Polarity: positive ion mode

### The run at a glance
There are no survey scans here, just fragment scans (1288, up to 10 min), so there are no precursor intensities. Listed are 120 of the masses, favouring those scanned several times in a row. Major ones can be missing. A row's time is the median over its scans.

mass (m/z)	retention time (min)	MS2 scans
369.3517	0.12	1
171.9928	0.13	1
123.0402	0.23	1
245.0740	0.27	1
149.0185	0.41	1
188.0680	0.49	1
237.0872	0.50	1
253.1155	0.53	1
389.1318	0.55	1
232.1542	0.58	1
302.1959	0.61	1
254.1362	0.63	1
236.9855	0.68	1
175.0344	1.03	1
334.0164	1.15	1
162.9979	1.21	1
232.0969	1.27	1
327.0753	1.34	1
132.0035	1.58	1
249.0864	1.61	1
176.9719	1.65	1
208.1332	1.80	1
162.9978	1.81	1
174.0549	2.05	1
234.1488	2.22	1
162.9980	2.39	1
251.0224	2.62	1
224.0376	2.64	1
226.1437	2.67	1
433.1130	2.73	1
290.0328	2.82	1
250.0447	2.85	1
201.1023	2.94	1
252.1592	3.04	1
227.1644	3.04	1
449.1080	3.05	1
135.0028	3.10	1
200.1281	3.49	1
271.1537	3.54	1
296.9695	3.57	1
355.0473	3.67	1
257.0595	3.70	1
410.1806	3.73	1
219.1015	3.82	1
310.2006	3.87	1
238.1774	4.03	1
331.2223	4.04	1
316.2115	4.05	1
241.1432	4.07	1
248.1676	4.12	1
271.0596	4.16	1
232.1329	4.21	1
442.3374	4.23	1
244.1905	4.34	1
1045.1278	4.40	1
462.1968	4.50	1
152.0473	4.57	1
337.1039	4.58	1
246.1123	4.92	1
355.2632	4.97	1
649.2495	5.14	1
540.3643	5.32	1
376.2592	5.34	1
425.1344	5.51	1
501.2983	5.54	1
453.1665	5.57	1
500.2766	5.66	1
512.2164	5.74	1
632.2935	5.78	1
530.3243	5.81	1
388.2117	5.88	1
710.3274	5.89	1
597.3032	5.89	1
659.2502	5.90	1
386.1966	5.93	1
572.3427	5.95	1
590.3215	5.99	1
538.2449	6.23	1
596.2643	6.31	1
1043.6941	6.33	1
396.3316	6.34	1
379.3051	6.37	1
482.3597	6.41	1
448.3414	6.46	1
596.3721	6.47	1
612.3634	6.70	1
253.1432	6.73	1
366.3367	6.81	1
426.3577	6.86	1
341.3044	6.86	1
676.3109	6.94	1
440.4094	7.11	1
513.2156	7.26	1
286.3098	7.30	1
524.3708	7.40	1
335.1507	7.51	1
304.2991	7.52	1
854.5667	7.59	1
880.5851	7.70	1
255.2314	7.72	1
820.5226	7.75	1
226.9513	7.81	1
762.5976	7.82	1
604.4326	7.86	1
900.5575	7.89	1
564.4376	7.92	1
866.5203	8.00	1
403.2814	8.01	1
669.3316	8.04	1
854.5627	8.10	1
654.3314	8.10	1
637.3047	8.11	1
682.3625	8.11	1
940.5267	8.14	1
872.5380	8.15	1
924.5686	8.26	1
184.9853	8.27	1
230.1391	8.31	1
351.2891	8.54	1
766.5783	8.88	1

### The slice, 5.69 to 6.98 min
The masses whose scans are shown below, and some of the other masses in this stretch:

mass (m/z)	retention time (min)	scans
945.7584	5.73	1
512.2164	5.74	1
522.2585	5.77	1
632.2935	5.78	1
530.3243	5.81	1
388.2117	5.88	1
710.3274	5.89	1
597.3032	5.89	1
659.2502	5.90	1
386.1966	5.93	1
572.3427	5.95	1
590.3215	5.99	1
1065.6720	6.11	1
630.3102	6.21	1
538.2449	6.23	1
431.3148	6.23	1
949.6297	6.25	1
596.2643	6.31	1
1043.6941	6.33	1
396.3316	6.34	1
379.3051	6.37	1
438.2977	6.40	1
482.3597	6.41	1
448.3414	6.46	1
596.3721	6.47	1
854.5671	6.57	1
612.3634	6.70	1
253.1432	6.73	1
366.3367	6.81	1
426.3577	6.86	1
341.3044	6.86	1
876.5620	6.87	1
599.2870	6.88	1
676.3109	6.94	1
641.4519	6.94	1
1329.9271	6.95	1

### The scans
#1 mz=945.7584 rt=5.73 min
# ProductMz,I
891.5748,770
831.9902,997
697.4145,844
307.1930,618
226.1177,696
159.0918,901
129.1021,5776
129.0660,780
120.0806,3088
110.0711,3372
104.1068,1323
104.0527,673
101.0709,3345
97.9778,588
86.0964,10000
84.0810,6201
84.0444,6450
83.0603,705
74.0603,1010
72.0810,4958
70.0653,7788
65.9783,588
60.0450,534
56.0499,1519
Fragments with one fitting formula: 159.0918 C10H11N2+, 129.1021 C6H13N2O+, 129.0660 C5H9N2O2+, 120.0806 C8H10N+, 110.0711 C5H8N3+, 104.1068 C5H14NO+, 101.0709 C4H9N2O+, 86.0964 C5H12N+, 84.0810 C5H10N+, 84.0444 C4H6NO+, 83.0603 C4H7N2+, 74.0603 C3H8NO+, 72.0810 C4H10N+, 70.0653 C4H8N+, 60.0450 C2H6NO+, 56.0499 C3H6N+. Commonly read as 120.0806 (phenylalanine immonium), 110.0711 (histidine immonium), 86.0964 (leucine or isoleucine immonium), though other structures fit.

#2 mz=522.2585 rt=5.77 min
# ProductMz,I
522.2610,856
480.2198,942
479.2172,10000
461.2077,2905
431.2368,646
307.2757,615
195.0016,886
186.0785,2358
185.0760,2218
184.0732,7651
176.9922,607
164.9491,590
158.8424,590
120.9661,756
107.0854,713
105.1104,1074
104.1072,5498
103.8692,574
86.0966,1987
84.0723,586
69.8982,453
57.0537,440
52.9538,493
A weak lead: LPE 20:5, C25H42NO7P, [M+Na]+. Estimated probability 0.58.
Peak assignments:
- 522.2610 = precursor
- 479.2172 = C23H37NaO7P+ (C2H5N lost)
- 461.2077 = C23H35NaO6P+ (C2H7NO lost)
- 176.9922 = C3H7NaO5P+
- 107.0854 = C8H11+
- 104.1072 = C5H14NO+
- 86.0966 = C5H12N+

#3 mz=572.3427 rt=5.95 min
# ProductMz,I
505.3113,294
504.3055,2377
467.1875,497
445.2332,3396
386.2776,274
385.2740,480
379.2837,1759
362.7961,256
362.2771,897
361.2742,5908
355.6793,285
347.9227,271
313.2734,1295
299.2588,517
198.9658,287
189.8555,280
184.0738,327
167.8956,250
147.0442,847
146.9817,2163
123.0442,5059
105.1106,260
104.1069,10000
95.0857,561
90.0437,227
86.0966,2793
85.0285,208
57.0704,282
Tentative composition C29H50NO10+. Estimated probability 0.54.
Peak assignments:
- 379.2837 = C23H39O4+
- 361.2742 = C23H37O3+
- 313.2734 = C19H37O3+
- 299.2588 = C18H35O3+
- 147.0442 = C9H7O2+
- 123.0442 = C7H7O2+
- 95.0857 = C7H11+

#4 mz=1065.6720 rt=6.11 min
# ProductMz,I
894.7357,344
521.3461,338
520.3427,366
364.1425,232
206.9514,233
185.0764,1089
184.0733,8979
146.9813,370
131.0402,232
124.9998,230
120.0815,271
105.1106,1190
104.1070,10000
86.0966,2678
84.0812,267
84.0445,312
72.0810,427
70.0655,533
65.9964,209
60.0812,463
Fragments with one fitting formula: 104.1070 C5H14NO+, 86.0966 C5H12N+, 70.0655 C4H8N+. Commonly read as 104.1070 (choline), though other structures fit.

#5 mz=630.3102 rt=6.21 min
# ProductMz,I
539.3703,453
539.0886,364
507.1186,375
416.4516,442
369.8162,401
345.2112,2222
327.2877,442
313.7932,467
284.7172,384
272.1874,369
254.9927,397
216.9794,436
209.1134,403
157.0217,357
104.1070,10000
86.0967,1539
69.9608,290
Fragments with one fitting formula: 104.1070 C5H14NO+, 86.0967 C5H12N+. Commonly read as 104.1070 (choline), 86.0967 (leucine or isoleucine immonium), though other structures fit.

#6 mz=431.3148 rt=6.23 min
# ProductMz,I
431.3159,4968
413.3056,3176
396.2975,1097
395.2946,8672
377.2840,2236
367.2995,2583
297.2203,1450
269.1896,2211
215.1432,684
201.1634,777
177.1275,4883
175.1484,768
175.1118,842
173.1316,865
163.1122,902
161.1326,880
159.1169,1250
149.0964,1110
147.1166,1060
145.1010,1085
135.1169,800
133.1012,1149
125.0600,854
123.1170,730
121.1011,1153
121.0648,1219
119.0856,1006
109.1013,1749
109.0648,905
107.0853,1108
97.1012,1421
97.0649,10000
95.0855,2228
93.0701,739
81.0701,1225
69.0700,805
CC(CCCC(C)C1CCC2C3C(O)CC4=CC(=O)CCC4(C)C3CCC12C)C(=O)O; C27H42O4, [M+H]+. No standard was run. Estimated probability 0.95. Class: Steroids and steroid derivatives.
Ranked candidates for C27H42O4 [M+H]+:
- CC(CCCC(C)C1CCC2C3C(O)CC4=CC(=O)CCC4(C)C3CCC12C)C(=O)O (95%)
- not listed (5%)
Peak assignments:
- 431.3159 = precursor
- 413.3056 = C27H41O3+ (H2O lost)
- 395.2946 = C27H39O2+ (2 H2O lost)
- 377.2840 = C27H37O+ (3 H2O lost)
- 367.2995 = C26H39O+ (CH2O2 + H2O lost)
- 297.2203 = C21H29O+
- 269.1896 = C19H25O+
- 215.1432 = C15H19O+
- 201.1634 = C15H21+
- 177.1275 = C12H17O+
- 175.1484 = C13H19+
- 175.1118 = C12H15O+
- 173.1316 = C13H17+
- 163.1122 = C11H15O+
- 161.1326 = C12H17+
- 159.1169 = C12H15+
- 149.0964 = C10H13O+
- 147.1166 = C11H15+
- 145.1010 = C11H13+
- 135.1169 = C10H15+
- 133.1012 = C10H13+
- 125.0600 = C7H9O2+
- 123.1170 = C9H15+
- 121.1011 = C9H13+
- 121.0648 = C8H9O+
- 119.0856 = C9H11+
- 109.1013 = C8H13+
- 109.0648 = C7H9O+
- 107.0853 = C8H11+
- 97.1012 = C7H13+
- 97.0649 = C6H9O+
- 95.0855 = C7H11+
- 93.0701 = C7H9+
- 81.0701 = C6H9+
- 69.0700 = C5H9+

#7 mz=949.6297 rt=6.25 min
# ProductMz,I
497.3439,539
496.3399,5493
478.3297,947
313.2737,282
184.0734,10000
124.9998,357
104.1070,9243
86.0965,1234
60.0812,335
Fragments with one fitting formula: 104.1070 C5H14NO+, 86.0965 C5H12N+. Commonly read as 104.1070 (choline), though other structures fit.

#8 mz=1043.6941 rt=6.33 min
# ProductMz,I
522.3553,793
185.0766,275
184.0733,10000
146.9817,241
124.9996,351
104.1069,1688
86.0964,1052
Fragments with one fitting formula: 104.1069 C5H14NO+, 86.0964 C5H12N+. Commonly read as 104.1069 (choline), though other structures fit.

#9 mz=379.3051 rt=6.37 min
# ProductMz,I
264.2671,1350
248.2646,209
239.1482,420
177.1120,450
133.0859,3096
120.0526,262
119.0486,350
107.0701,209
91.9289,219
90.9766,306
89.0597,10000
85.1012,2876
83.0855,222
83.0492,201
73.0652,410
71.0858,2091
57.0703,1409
[M+H]+ of C20H42O6; a weak lead is 2-[2-[2-[2-(2-decoxyethoxy)ethoxy]ethoxy]ethoxy]ethanol, CCCCCCCCCCOCCOCCOCCOCCOCCO or something close to it. Estimated probability 0.61.
Peak assignments:
- 239.1482 = C10H23O6+
- 177.1120 = C8H17O4+
- 133.0859 = C6H13O3+
- 89.0597 = C4H9O2+
- 85.1012 = C6H13+
- 73.0652 = C4H9O+
- 71.0858 = C5H11+
- 57.0703 = C4H9+

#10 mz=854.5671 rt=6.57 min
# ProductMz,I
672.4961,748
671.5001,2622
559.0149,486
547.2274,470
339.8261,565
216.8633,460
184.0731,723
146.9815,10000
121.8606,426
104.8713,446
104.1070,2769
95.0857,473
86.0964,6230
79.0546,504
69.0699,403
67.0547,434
A weak lead: PC 40:7, C48H82NO8P, [M+Na]+. Estimated probability 0.57.
Peak assignments:
- 146.9815 = C2H5NaO4P+
- 104.1070 = C5H14NO+
- 95.0857 = C7H11+
- 86.0964 = C5H12N+
- 79.0546 = C6H7+
- 69.0699 = C5H9+
- 67.0547 = C5H7+

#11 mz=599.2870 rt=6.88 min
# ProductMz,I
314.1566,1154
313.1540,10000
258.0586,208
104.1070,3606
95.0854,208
C34H39N4O6+; most likely C34H38N4O6 as [M+H]+. No structure assigned. Estimated probability 0.90. Class: Tetrapyrroles and derivatives.
Ranked candidates for C34H38N4O6 [M+H]+:
- C=CC1=C(C)C(=Cc2[nH]c(Cc3[nH]c(C=C4NC(=O)C(C)=C4C=C)c(C)c3CCC(=O)O)c(CCC(=O)OC)c2C)NC1=O (21%)
- C=CC1=C(C)C(=Cc2[nH]c(Cc3[nH]c(C=C4NC(=O)C(C)=C4C=C)c(C)c3CCC(=O)OC)c(CCC(=O)O)c2C)NC1=O (7%)
- C=CC1=C(C)C(=O)NC1=Cc1[nH]c(Cc2[nH]c(C=C3NC(=O)C(C)=C3C=C)c(C)c2CCC(=O)OC)c(CCC(=O)O)c1C (7%)
- COc1cc(-c2ccc(N(C)CCN(C)c3ccc(-c4cc(OC)c(C(C)=O)c(OC)c4)nc3)cn2)cc(OC)c1C(C)=O (6%)
- C=CC1=C(C)C(=Cc2[nH]c(Cc3[nH]c(C=C4NC(=O)C(C=C)=C4C)c(C)c3CCC(=O)OC)c(CCC(=O)O)c2C)NC1=O (4%)
- not listed (55%)
Peak assignments:
- 313.1540 = C18H21N2O3+
- 104.1070 = C5H14NO+

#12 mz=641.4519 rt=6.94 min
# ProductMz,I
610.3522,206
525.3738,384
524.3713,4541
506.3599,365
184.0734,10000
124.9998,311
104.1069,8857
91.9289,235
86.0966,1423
A weak lead: PC 23:0;O, C31H62NO9P, [M+NH4]+. Estimated probability 0.56.
Peak assignments:
- 524.3713 = C26H55NO7P+
- 184.0734 = C5H15NO4P+
- 104.1069 = C5H14NO+
- 86.0966 = C5H12N+

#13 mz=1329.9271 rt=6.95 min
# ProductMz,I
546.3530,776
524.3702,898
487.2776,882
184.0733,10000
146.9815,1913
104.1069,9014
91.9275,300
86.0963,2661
Fragments with one fitting formula: 104.1069 C5H14NO+, 86.0963 C5H12N+. Commonly read as 104.1069 (choline), though other structures fit.

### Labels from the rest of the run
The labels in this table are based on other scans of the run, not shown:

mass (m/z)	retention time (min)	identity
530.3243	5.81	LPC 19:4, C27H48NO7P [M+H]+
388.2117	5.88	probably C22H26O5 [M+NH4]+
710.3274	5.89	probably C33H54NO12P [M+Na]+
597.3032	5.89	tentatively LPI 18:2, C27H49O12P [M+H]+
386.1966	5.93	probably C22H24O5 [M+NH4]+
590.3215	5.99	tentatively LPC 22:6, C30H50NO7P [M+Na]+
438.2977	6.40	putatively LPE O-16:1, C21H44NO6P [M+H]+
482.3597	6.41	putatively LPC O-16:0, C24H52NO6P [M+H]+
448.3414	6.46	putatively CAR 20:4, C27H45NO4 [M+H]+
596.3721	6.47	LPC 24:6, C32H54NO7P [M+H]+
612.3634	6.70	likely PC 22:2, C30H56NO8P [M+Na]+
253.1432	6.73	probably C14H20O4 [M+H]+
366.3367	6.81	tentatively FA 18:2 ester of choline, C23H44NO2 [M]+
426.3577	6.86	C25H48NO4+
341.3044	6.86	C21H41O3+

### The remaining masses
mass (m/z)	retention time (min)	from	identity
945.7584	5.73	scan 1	no label
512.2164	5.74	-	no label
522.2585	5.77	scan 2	tentatively LPE 20:5, C25H42NO7P [M+Na]+
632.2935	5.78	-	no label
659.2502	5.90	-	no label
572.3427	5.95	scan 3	tentatively C29H50NO10+
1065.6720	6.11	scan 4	no label
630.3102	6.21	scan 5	no label
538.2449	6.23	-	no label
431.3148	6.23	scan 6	CC(CCCC(C)C1CCC2C3C(O)CC4=CC(=O)CCC4(C)C3CCC12C)C(=O)O, C27H42O4 [M+H]+
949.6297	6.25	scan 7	no label
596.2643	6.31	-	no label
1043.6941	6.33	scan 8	no label
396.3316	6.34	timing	probably [M+NH4]+ of the molecule that gives 379.3051 (C20H42O6), usually a lab contaminant
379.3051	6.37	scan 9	tentatively 2-[2-[2-[2-(2-decoxyethoxy)ethoxy]ethoxy]ethoxy]ethanol or an isomer, C20H42O6 [M+H]+, usually a lab contaminant
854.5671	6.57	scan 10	tentatively PC 40:7, C48H82NO8P [M+Na]+
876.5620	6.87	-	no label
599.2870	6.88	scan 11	probably C34H38N4O6 [M+H]+
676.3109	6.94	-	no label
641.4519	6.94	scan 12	tentatively PC 23:0;O, C31H62NO9P [M+NH4]+
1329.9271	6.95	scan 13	no label

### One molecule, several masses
- At 6.37 min, 2 masses probably come from one molecule, tentatively 2-[2-[2-[2-(2-decoxyethoxy)ethoxy]ethoxy]ethoxy]ethanol or an isomer (C20H42O6), usually a lab contaminant: 379.3051 [M+H]+ and 396.3316 [M+NH4]+.